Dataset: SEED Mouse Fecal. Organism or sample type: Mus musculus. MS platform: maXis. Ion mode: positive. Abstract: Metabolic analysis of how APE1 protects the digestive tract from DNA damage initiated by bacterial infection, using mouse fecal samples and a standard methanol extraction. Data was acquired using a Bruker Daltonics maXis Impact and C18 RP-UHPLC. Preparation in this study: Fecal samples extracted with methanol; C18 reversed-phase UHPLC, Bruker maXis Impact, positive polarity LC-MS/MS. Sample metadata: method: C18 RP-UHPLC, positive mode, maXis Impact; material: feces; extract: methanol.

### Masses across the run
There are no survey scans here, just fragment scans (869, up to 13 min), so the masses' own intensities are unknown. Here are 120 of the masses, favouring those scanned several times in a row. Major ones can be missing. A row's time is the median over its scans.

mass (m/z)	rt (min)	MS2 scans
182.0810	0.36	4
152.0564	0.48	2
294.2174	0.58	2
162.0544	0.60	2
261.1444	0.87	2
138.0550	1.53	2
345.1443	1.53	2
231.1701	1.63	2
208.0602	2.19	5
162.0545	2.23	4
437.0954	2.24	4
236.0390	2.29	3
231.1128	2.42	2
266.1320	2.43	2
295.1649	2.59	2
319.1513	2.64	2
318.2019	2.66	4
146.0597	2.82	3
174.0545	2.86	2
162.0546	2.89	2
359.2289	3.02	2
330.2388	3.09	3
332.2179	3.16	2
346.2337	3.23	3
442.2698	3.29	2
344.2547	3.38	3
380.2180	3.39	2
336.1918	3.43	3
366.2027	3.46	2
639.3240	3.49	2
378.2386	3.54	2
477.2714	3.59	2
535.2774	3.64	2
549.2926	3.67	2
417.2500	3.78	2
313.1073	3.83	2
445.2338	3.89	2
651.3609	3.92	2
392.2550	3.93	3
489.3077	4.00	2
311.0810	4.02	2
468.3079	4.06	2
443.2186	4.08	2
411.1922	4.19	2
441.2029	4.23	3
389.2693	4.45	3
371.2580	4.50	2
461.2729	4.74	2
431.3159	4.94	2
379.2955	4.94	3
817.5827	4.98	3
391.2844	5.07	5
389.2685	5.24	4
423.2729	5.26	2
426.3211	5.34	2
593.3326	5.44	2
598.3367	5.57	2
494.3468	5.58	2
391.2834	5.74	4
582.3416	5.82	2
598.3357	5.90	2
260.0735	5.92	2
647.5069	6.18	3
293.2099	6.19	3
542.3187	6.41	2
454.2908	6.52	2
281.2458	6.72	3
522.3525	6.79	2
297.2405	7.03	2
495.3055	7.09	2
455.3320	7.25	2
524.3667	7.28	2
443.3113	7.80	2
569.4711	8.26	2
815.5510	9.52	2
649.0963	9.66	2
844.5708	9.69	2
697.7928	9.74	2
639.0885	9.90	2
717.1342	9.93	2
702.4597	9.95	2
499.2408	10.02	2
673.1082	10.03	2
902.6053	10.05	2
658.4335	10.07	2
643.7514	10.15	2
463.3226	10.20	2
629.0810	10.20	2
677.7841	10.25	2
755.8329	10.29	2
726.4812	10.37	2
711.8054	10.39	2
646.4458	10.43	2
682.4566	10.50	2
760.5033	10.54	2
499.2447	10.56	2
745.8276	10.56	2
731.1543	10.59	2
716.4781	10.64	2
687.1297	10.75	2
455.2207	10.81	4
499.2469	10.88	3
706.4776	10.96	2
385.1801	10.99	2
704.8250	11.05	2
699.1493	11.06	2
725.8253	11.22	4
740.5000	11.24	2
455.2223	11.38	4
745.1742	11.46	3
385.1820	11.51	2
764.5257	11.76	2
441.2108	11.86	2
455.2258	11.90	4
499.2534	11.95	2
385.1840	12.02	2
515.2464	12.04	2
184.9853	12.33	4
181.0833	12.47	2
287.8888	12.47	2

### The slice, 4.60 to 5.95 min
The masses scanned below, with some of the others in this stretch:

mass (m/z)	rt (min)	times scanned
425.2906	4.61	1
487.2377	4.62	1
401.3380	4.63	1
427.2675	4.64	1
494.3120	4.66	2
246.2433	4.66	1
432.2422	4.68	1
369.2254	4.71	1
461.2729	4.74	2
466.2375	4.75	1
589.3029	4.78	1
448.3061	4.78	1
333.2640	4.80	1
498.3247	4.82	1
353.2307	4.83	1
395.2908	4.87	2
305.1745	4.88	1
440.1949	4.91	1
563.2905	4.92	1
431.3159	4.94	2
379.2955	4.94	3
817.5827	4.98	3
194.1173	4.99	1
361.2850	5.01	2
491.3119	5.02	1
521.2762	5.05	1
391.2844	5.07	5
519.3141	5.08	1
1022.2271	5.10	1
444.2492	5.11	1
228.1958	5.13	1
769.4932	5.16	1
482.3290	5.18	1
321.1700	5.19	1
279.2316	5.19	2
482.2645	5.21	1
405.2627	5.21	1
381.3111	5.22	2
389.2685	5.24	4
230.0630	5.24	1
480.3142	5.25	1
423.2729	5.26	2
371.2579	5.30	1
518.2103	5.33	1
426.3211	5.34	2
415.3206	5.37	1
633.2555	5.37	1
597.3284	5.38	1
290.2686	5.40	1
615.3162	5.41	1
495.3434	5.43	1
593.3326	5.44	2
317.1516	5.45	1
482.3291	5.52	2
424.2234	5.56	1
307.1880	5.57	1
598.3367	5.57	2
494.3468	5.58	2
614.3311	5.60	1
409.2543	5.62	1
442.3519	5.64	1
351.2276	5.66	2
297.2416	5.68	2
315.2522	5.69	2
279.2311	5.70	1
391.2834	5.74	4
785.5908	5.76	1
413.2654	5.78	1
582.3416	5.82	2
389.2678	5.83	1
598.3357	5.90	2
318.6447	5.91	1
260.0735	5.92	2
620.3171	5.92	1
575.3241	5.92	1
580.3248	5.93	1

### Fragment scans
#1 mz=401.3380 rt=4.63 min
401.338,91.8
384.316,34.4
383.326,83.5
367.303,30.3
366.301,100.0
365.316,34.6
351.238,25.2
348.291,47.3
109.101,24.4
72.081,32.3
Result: Ion C22H45N2O4+, likely [M+H]+ of C22H44N2O4; structure open.
Peak assignments:
  72.081 C4H10N+
  109.101 C8H13+
  348.291 C22H38NO2+
  365.316 C22H41N2O2+
  366.301 C22H40NO3+
  383.326 C22H43N2O3+
  401.338 C22H45N2O4+ (precursor)

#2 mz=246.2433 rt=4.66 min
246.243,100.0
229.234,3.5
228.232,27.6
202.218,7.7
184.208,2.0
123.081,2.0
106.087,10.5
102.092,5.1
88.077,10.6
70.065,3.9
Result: Ion formula C14H32NO2+; adduct and structure open. Class: Fatty Acyls.
Peak assignments:
  202.218 C12H28NO+
  228.232 C14H30NO+
  246.243 C14H32NO2+ (precursor)

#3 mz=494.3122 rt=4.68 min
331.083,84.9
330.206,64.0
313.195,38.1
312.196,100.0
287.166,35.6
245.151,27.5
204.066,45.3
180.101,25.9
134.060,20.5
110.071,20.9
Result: Ion C27H44NO7+, likely [M+H]+ of C27H43NO7; structure open. This scan alone may not settle the call.
Peak assignments:
  134.060 C8H8NO+
  180.101 C10H14NO2+
  204.066 C11H10NO3+
  245.151 C16H21O2+
  287.166 C18H23O3+
  330.206 C20H28NO3+

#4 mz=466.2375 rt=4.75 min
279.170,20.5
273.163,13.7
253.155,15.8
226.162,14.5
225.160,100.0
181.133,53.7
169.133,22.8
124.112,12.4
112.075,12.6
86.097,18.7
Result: Ion C23H36N3O5S+, likely [M+H]+ of C23H35N3O5S; structure open.
Peak assignments:
  86.097 C5H12N+
  112.075 C6H10NO+
  124.112 C8H14N+
  169.133 C9H17N2O+
  181.133 C10H17N2O+
  225.160 C12H21N2O2+

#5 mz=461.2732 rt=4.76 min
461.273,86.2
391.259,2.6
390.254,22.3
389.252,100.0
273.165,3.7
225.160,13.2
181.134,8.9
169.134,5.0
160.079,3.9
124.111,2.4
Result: Ion C21H42NaO9+, likely [M+Na]+ of C21H42O9; structure open. This scan alone may not settle the call.
Structure candidates for C21H42O9 [M+Na]+, most likely first:
  CC(O)COC(C)COC(C)COC(C)COC(C)COC(C)COCCC(=O)O: 0.17
  CC(O)COC(C)COC(C)COC(C)COC(C)COC(C)COC(C)C(=O)O (in silico): 0.08
  other: 0.75

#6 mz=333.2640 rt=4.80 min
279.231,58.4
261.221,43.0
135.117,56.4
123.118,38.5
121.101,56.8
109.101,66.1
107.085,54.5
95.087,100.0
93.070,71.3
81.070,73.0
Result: Ion C18H37O5+, likely [M+H]+ of C18H36O5; structure open. Class: Fatty Acyls.
Peak assignments:
  81.070 C6H9+
  93.070 C7H9+
  95.087 C7H11+
  107.085 C8H11+
  109.101 C8H13+
  121.101 C9H13+
  123.118 C9H15+
  135.117 C10H15+
  261.221 C18H29O+
  279.231 C18H31O2+

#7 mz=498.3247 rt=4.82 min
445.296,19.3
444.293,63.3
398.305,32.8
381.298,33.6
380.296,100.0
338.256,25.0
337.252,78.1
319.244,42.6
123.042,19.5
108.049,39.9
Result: [M+H]+ of C27H47NO5S, probably CC(CCC(=O)NCCS(C)=O)C1CCC2C3C(O)CC4CC(O)CCC4(C)C3CC(O)C12C. Class: Steroids and steroid derivatives.
Peak assignments:
  108.049 C3H10NOS+
  444.293 C27H42NO2S+
Structure candidates for C27H47NO5S [M+H]+, most likely first:
  CC(CCC(=O)NCCS(C)=O)C1CCC2C3C(O)CC4CC(O)CCC4(C)C3CC(O)C12C: 0.70
  other: 0.30

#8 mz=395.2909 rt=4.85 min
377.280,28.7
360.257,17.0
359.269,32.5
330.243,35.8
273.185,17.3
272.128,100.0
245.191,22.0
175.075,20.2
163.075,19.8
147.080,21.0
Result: Ion C22H39N2O4+, likely [M+H]+ of C22H38N2O4; structure open. This scan alone may not settle the call.
Peak assignments:
  147.080 C10H11O+
  163.075 C10H11O2+
  175.075 C11H11O2+
  245.191 C17H25O+
  330.243 C21H32NO2+
  359.269 C22H35N2O2+
  377.280 C22H37N2O3+

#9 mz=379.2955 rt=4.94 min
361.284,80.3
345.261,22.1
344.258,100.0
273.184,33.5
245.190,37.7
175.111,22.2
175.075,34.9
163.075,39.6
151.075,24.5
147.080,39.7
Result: Ion formula probably C22H39N2O3+.
Peak assignments:
  147.080 C10H11O+
  151.075 C9H11O2+
  163.075 C10H11O2+
  175.075 C11H11O2+
  175.111 C12H15O+
  245.190 C17H25O+
  344.258 C22H34NO2+
  361.284 C22H37N2O2+

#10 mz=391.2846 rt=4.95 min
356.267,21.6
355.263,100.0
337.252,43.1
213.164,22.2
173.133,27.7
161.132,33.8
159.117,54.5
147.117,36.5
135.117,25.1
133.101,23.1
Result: Ion C24H39O4+, likely [M+H]+ of C24H38O4; structure open. Class: Steroids and steroid derivatives. This scan alone may not settle the call.
Peak assignments:
  133.101 C10H13+
  135.117 C10H15+
  147.117 C11H15+
  159.117 C12H15+
  161.132 C12H17+
  173.133 C13H17+
  213.164 C16H21+
  337.252 C24H33O+
  355.263 C24H35O2+
Structure candidates, most likely first:
  CC(CCC(=O)O)C1CCC2C3CC(=O)C4CC(O)CCC4(C)C3CCC12C as [M+H]+: 0.14
  3beta,7beta-Dihydroxychol-5-en-24-oic Acid, CC(CCC(=O)O)C1CCC2C3C(O)C=C4CC(O)CCC4(C)C3CCC12C as [M+H]+: 0.06
  Muricholic acid, CC(CCC(=O)O)C1CCC2C3C(O)C(O)C4CC(O)CCC4(C)C3CCC12C as [M+H-H2O]+: 0.04
  12alpha-hydroxy-3-oxo-5beta-cholan-24-oate, CC(CCC(=O)O)C1CCC2C3CCC4CC(=O)CCC4(C)C3CC(O)C12C as [M+H]+: 0.03
  other: 0.73

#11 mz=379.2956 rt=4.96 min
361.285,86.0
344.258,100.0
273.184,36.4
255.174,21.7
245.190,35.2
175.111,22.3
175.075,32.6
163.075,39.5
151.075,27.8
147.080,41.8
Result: Ion formula probably C22H39N2O3+.
Peak assignments:
  147.080 C10H11O+
  151.075 C9H11O2+
  163.075 C10H11O2+
  175.075 C11H11O2+
  175.111 C12H15O+
  245.190 C17H25O+
  344.258 C22H34NO2+
  361.285 C22H37N2O2+

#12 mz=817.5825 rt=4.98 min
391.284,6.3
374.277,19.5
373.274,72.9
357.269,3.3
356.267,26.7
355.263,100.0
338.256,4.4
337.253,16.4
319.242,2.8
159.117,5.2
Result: Ion formula C48H81O10+; adduct and structure open. Class: Steroids and steroid derivatives.
Peak assignments:
  159.117 C12H15+
  337.253 C24H33O+
  355.263 C24H35O2+
  373.274 C24H37O3+
  391.284 C24H39O4+

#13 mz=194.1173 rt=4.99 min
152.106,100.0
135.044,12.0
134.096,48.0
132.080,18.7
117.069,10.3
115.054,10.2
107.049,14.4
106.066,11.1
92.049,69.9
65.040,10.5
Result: Ion formula C11H16NO2+; adduct and structure open. Class: Pyridines and derivatives.
Peak assignments:
  92.049 C6H6N+
  106.066 C7H8N+
  107.049 C7H7O+
  115.054 C9H7+
  117.069 C9H9+
  132.080 C9H10N+
  134.096 C9H12N+
  135.044 C8H7O2+
  152.106 C9H14NO+

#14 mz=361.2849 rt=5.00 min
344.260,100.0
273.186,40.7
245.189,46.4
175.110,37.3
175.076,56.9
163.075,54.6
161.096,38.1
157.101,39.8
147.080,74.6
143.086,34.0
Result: Ion formula C22H37N2O2+; adduct and structure open.
Peak assignments:
  143.086 C11H11+
  147.080 C10H11O+
  157.101 C12H13+
  161.096 C11H13O+
  163.075 C10H11O2+
  175.076 C11H11O2+
  175.110 C12H15O+
  245.189 C17H25O+
  273.186 C18H25O2+
  344.260 C22H34NO2+

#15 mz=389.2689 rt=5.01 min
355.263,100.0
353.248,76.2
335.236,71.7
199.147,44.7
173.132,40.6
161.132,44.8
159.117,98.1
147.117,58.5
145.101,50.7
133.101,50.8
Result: Ion formula C24H37O4+; adduct and structure open. Class: Steroids and steroid derivatives.
Peak assignments:
  133.101 C10H13+
  145.101 C11H13+
  147.117 C11H15+
  159.117 C12H15+
  161.132 C12H17+
  173.132 C13H17+
  199.147 C15H19+
  335.236 C24H31O+
  353.248 C24H33O2+

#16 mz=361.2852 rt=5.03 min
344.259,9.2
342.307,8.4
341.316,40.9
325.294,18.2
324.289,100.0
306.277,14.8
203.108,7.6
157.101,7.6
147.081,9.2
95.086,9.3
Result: Ion formula C22H37N2O2+; adduct and structure open. This scan alone may not settle the call. Some main peaks are unassigned, so the spectrum may be mixed.

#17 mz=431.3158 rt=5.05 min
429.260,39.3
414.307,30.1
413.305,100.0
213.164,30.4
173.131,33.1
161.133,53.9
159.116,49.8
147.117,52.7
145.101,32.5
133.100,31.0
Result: Ion formula C27H43O4+; adduct and structure open. Class: Steroids and steroid derivatives.
Peak assignments:
  133.100 C10H13+
  145.101 C11H13+
  147.117 C11H15+
  159.116 C12H15+
  161.133 C12H17+
  173.131 C13H17+
  213.164 C16H21+
  413.305 C27H41O3+

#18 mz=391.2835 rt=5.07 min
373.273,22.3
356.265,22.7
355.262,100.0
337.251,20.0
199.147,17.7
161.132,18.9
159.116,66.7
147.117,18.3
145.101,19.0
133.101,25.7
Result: Ion formula C24H39O4+; adduct and structure open. Class: Steroids and steroid derivatives.
Peak assignments:
  133.101 C10H13+
  145.101 C11H13+
  147.117 C11H15+
  159.116 C12H15+
  161.132 C12H17+
  199.147 C15H19+
  337.251 C24H33O+
  355.262 C24H35O2+
  373.273 C24H37O3+

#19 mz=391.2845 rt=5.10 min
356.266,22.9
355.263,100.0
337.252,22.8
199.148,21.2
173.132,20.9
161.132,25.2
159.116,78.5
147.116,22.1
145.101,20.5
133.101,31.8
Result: Ion formula C24H39O4+; adduct and structure open. Class: Steroids and steroid derivatives. This scan alone may not settle the call.
Peak assignments:
  133.101 C10H13+
  145.101 C11H13+
  147.116 C11H15+
  159.116 C12H15+
  161.132 C12H17+
  173.132 C13H17+
  199.148 C15H19+
  337.252 C24H33O+
  355.263 C24H35O2+

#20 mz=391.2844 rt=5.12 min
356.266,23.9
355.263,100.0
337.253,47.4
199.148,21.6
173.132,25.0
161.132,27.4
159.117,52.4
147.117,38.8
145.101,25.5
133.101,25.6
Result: Ion formula C24H39O4+; adduct and structure open. Class: Steroids and steroid derivatives. This scan alone may not settle the call.
Peak assignments:
  133.101 C10H13+
  145.101 C11H13+
  147.117 C11H15+
  159.117 C12H15+
  161.132 C12H17+
  173.132 C13H17+
  199.148 C15H19+
  337.253 C24H33O+
  355.263 C24H35O2+

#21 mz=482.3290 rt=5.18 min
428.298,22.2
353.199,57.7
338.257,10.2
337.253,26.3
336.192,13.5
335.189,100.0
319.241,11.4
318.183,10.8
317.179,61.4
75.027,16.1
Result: Ion C27H48NO4S+, likely [M+H]+ of C27H47NO4S; structure open. Class: Steroids and steroid derivatives.
Peak assignments:
  75.027 C3H7S+
  317.179 C16H29O4S+
  428.298 C27H42NOS+
Structure candidates for C27H47NO4S [M+H]+, most likely first:
  CSCCNC(=O)CCC(C)C1CCC2C3C(O)C(O)C4CC(O)CCC4(C)C3CCC12C: 0.47
  CSCCNC(=O)CCC(C)C1CCC2C3C(O)CC4CC(O)CCC4(C)C3CC(O)C12C: 0.20
  other: 0.33

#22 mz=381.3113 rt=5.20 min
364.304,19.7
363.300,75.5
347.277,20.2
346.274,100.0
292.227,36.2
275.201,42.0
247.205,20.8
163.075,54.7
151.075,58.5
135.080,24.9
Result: Ion formula probably C22H41N2O3+.
Peak assignments:
  135.080 C9H11O+
  151.075 C9H11O2+
  163.075 C10H11O2+
  247.205 C17H27O+
  292.227 C18H30NO2+
  346.274 C22H36NO2+
  363.300 C22H39N2O2+

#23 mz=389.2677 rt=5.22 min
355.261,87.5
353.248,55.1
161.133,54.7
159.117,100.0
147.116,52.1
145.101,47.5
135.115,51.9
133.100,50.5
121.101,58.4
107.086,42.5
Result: Ion formula C24H37O4+; adduct and structure open. Class: Steroids and steroid derivatives.
Peak assignments:
  107.086 C8H11+
  121.101 C9H13+
  133.100 C10H13+
  135.115 C10H15+
  145.101 C11H13+
  147.116 C11H15+
  159.117 C12H15+
  161.133 C12H17+
  353.248 C24H33O2+

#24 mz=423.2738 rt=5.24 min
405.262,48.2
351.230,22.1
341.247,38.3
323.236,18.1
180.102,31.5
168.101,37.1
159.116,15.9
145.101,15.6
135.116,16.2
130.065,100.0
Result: Ion formula probably C24H39O6+. This scan alone may not settle the call.
Peak assignments:
  135.116 C10H15+
  145.101 C11H13+
  159.116 C12H15+
  323.236 C23H31O+
  341.247 C23H33O2+
  351.230 C24H31O2+
  405.262 C24H37O5+

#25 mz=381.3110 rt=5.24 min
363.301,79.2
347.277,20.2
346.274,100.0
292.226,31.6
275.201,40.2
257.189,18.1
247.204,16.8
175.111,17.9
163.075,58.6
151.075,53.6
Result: Ion formula probably C22H41N2O3+.
Peak assignments:
  151.075 C9H11O2+
  163.075 C10H11O2+
  175.111 C12H15O+
  247.204 C17H27O+
  292.226 C18H30NO2+
  346.274 C22H36NO2+
  363.301 C22H39N2O2+

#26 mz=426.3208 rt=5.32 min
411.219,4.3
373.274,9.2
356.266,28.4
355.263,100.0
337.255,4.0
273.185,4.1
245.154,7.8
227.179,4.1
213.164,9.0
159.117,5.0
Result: Level 3: C24H40O5 | [M+NH4]+ | cholic acid or isomer | C1CC(C(C)CCC(=O)O)C2(C)C(O)CC3C(C(O)CC4CC(O)CCC43C)C12. Compound class: Lipids and lipid-like molecules > Steroids and steroid derivatives.
Peak assignments:
  159.117 C12H15+
  213.164 C16H21+
  227.179 C17H23+
  337.255 C24H33O+
  355.263 C24H35O2+
  373.274 C24H37O3+

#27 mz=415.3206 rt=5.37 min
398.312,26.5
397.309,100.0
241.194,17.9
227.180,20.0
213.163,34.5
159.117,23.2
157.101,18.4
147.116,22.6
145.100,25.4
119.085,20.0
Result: trihydroxycholestanoic acid, C27H46O5, [M+H-2H2O]+, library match (level 2). SMILES CC(CCCC(C)C1CCC2C3C(O)CC4CC(O)CCC4(C)C3CC(O)C12C)C(=O)O. Compound class: Lipids and lipid-like molecules / Steroids and steroid derivatives.
Peak assignments:
  119.085 C9H11+
  145.100 C11H13+
  147.116 C11H15+
  157.101 C12H13+
  159.117 C12H15+
  213.163 C16H21+
  227.180 C17H23+
  241.194 C18H25+
  397.309 C27H41O2+

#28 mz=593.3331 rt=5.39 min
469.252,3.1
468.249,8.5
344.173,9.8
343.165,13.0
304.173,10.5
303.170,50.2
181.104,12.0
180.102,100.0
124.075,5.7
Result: [M+H]+ of C33H44N4O6; best candidate, uncertain: Urobilinogen, CCC1=C(C)C(Cc2[nH]c(Cc3[nH]c(CC4NC(=O)C(C)=C4CC)c(C)c3CCC(=O)O)c(CCC(=O)O)c2C)NC1=O. Class: Tetrapyrroles and derivatives.
Peak assignments:
  124.075 C7H10NO+
  180.102 C10H14NO2+
  303.170 C17H23N2O3+
  344.173 C22H22N3O+
Structure candidates for C33H44N4O6 [M+H]+, most likely first:
  Urobilinogen, CCC1=C(C)C(Cc2[nH]c(Cc3[nH]c(CC4NC(=O)C(C)=C4CC)c(C)c3CCC(=O)O)c(CCC(=O)O)c2C)NC1=O: 0.65
  CCC1=C(C)C(Cc2[nH]c(Cc3[nH]c(CC4NC(=O)C(CC)=C4C)c(C)c3CCC(=O)O)c(CCC(=O)O)c2C)NC1=O: 0.06
  other: 0.29

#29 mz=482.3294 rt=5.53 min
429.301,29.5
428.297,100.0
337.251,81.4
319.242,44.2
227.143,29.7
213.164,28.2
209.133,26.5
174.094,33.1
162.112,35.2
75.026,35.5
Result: [M+H]+ of C27H47NO4S; best candidate, uncertain: CSCCNC(=O)CCC(C)C1CCC2C3C(O)CC4CC(O)CCC4(C)C3CC(O)C12C. Class: Steroids and steroid derivatives.
Peak assignments:
  75.026 C3H7S+
  162.112 C7H16NO3+
  174.094 C8H16NOS+
  209.133 C16H17+
  428.297 C27H42NOS+
Structure candidates for C27H47NO4S [M+H]+, most likely first:
  CSCCNC(=O)CCC(C)C1CCC2C3C(O)CC4CC(O)CCC4(C)C3CC(O)C12C: 0.52
  CSCCNC(=O)CCC(C)C1CCC2C3C(O)C(O)C4CC(O)CCC4(C)C3CCC12C: 0.09
  other: 0.39

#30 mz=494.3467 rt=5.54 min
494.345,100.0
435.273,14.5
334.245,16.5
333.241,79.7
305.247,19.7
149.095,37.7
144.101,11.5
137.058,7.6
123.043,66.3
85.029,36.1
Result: Level 3: CAR 21:4;O2 | C28H47NO6 | [M+H]+.
Peak assignments:
  85.029 C4H5O2+
  123.043 C7H7O2+
  137.058 C8H9O2+
  144.101 C7H14NO2+
  149.095 C10H13O+
  305.247 C20H33O2+
  333.241 C21H33O3+
  435.273 C25H39O6+
  494.345 C28H48NO6+ (precursor)

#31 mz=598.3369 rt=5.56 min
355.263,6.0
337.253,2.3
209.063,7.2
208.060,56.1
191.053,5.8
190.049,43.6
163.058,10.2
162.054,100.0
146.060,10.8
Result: Ranked ion formulas (unconfirmed): C34H48NO8+, score 0.18; C27H53NO11P+, score 0.09. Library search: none.

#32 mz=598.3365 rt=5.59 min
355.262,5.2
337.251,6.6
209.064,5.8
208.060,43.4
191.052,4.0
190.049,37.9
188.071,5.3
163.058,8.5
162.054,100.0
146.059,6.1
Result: Ranked ion formulas (unconfirmed): C27H53NO11P+, score 0.18; C34H48NO8+, score 0.13. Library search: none. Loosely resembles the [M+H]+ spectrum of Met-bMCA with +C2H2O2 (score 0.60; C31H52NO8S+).

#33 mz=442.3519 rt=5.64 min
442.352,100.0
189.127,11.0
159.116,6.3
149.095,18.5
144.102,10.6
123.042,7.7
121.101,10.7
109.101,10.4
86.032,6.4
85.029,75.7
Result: Level 3: CAR 18:1;O | C25H47NO5 | [M+H]+.
Peak assignments:
  85.029 C4H5O2+
  109.101 C8H13+
  121.101 C9H13+
  144.102 C7H14NO2+
  149.095 C10H13O+
  159.116 C12H15+
  189.127 C13H17O+
  442.352 C25H48NO5+ (precursor)

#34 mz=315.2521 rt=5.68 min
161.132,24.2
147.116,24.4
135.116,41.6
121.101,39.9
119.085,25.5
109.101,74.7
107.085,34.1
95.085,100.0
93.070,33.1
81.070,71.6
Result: Ion C18H35O4+, likely [M+H]+ of C18H34O4; structure open.
Peak assignments:
  81.070 C6H9+
  93.070 C7H9+
  95.085 C7H11+
  107.085 C8H11+
  109.101 C8H13+
  119.085 C9H11+
  121.101 C9H13+
  135.116 C10H15+
  147.116 C11H15+
  161.132 C12H17+
Structure candidates for C18H34O4 [M+H]+, most likely first:
  18-hydroxy-(9,10)-epoxy-octadecanoate, O=C(O)CCCCCCCC1OC1CCCCCCCCO: 0.11
  other: 0.89

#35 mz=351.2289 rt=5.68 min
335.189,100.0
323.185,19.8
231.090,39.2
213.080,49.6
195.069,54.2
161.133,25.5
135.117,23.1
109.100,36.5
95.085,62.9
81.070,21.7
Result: Ion formula probably C24H31O2+. Possibly formed in the source.

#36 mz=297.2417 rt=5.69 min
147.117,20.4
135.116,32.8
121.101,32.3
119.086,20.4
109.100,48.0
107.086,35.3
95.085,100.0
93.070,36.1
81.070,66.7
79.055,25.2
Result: Comes out with scan 34, and together they fit one molecule, C18H34O4, as [M+H]+ there and [M+H-H2O]+ here. Without that clue: A weak lead: FA 18:2;O, C18H32O3, [M+H]+.
Peak assignments:
  79.055 C6H7+
  81.070 C6H9+
  93.070 C7H9+
  95.085 C7H11+
  107.086 C8H11+
  109.100 C8H13+
  119.086 C9H11+
  121.101 C9H13+
  135.116 C10H15+
  147.117 C11H15+

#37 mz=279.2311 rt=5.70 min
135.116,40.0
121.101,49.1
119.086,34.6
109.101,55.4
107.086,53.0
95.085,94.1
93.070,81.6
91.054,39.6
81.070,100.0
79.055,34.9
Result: Appears at about the same time as scan 36, and the two masses fit one molecule, C18H32O3, as [M+H]+ there and [M+H-H2O]+ here. Without that clue: C18H30O2, seen as [M+H]+: FA 18:3. Class: fatty acid.
Peak assignments:
  79.055 C6H7+
  81.070 C6H9+
  91.054 C7H7+
  93.070 C7H9+
  95.085 C7H11+
  107.086 C8H11+
  109.101 C8H13+
  119.086 C9H11+
  121.101 C9H13+
  135.116 C10H15+

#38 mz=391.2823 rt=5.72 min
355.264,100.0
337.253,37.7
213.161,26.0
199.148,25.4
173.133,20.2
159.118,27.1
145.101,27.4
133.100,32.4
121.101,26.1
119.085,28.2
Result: Ion formula C24H39O4+; adduct and structure open. Class: Steroids and steroid derivatives.
Peak assignments:
  119.085 C9H11+
  121.101 C9H13+
  133.100 C10H13+
  145.101 C11H13+
  159.118 C12H15+
  173.133 C13H17+
  199.148 C15H19+
  213.161 C16H21+
  337.253 C24H33O+
  355.264 C24H35O2+

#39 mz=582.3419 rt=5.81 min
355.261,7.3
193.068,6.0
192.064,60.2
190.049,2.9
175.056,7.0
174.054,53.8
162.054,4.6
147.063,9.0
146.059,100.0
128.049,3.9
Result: Ranked ion formulas (unconfirmed): C34H48NO7+, score 0.30. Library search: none.

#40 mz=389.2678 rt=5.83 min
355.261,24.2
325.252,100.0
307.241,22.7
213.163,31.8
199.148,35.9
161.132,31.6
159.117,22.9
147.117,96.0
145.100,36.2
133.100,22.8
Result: Ion formula C24H37O4+; adduct and structure open. Class: Steroids and steroid derivatives.
Peak assignments:
  133.100 C10H13+
  145.100 C11H13+
  147.117 C11H15+
  159.117 C12H15+
  161.132 C12H17+
  199.148 C15H19+
  213.163 C16H21+
  307.241 C23H31+
  325.252 C23H33O+

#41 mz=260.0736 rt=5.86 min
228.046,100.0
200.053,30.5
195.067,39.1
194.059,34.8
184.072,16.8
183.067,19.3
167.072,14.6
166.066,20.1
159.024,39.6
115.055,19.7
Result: Ion formula probably C14H14NO2S+.
Peak assignments:
  115.055 C9H7+
  166.066 C12H8N+
  194.059 C13H8NO+
  200.053 C12H10NS+
  228.046 C13H10NOS+

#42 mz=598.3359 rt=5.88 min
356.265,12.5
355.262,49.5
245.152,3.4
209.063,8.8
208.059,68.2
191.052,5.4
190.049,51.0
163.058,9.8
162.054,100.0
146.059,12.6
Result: No confident formula. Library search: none. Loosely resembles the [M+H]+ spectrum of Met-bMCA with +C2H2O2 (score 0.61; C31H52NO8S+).

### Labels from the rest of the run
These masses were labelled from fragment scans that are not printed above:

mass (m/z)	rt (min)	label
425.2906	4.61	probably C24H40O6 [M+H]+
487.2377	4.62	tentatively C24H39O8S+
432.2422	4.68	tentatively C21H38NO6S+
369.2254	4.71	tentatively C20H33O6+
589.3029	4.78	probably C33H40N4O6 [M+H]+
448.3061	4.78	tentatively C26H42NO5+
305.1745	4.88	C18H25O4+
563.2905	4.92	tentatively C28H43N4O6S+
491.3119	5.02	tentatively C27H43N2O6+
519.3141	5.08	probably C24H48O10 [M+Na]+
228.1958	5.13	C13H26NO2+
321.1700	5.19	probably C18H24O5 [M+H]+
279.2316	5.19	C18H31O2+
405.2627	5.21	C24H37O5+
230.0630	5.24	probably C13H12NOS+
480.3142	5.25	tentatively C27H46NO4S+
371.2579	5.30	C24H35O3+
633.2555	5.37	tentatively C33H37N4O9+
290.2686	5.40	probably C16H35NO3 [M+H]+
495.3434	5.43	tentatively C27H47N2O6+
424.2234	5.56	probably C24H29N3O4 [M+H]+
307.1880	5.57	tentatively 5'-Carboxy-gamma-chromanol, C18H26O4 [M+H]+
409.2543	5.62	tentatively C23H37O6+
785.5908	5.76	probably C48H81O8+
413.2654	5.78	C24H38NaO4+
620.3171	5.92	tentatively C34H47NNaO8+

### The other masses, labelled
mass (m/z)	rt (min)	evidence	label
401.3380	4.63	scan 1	probably C22H44N2O4 [M+H]+
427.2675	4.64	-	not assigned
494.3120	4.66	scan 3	probably C27H43NO7 [M+H]+
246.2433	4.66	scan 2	C14H32NO2+
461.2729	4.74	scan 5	probably C21H42O9 [M+Na]+
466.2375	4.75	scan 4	probably C23H35N3O5S [M+H]+
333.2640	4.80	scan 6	probably C18H36O5 [M+H]+
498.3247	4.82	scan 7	likely CC(CCC(=O)NCCS(C)=O)C1CCC2C3C(O)CC4CC(O)CCC4(C)C3CC(O)C12C, C27H47NO5S [M+H]+
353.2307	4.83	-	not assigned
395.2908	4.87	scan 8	probably C22H38N2O4 [M+H]+
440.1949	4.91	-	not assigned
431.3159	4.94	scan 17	C27H43O4+
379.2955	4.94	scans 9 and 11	tentatively C22H39N2O3+
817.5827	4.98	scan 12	C48H81O10+
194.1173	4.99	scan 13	C11H16NO2+
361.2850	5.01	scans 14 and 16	C22H37N2O2+
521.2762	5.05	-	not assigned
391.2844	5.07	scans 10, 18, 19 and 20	probably C24H38O4 [M+H]+
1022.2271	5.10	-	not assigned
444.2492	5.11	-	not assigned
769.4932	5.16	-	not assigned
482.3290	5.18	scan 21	probably C27H47NO4S [M+H]+
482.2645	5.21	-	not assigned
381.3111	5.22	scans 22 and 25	tentatively C22H41N2O3+
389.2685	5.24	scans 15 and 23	C24H37O4+
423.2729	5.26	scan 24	tentatively C24H39O6+
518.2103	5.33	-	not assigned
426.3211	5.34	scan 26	tentatively cholic acid or an isomer, C24H40O5 [M+NH4]+
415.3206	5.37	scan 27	putatively trihydroxycholestanoic acid, C27H46O5 [M+H-2H2O]+
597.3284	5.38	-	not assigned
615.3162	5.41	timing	probably [M+Na]+ of the molecule that gives 593.3326 (tentatively Urobilinogen)
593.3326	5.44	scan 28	tentatively Urobilinogen, C33H44N4O6 [M+H]+
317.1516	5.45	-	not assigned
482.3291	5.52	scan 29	tentatively CSCCNC(=O)CCC(C)C1CCC2C3C(O)CC4CC(O)CCC4(C)C3CC(O)C12C, C27H47NO4S [M+H]+
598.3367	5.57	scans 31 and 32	not assigned
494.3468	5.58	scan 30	CAR 21:4;O2, C28H47NO6 [M+H]+
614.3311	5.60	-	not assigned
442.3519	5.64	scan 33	CAR 18:1;O, C25H47NO5 [M+H]+
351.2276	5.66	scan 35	tentatively C24H31O2+
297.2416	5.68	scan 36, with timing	tentatively FA 18:2;O, C18H32O3 [M+H]+, though it may just be [M+H-H2O]+ of the molecule that gives 315.2522 (C18H34O4)
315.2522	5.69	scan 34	probably C18H34O4 [M+H]+
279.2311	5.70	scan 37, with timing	putatively FA 18:3, C18H30O2 [M+H]+, though it may just be [M+H-H2O]+ of the molecule that gives 297.2416 (tentatively FA 18:2;O)
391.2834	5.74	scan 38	C24H39O4+
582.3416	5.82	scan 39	not assigned
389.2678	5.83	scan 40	C24H37O4+
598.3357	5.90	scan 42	not assigned
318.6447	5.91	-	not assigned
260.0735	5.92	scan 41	tentatively C14H14NO2S+
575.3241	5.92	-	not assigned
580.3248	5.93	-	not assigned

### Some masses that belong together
- At 5.44 min, 2 masses probably come from one molecule, tentatively Urobilinogen (C33H44N4O6): 593.3326 [M+H]+ and 615.3162 [M+Na]+.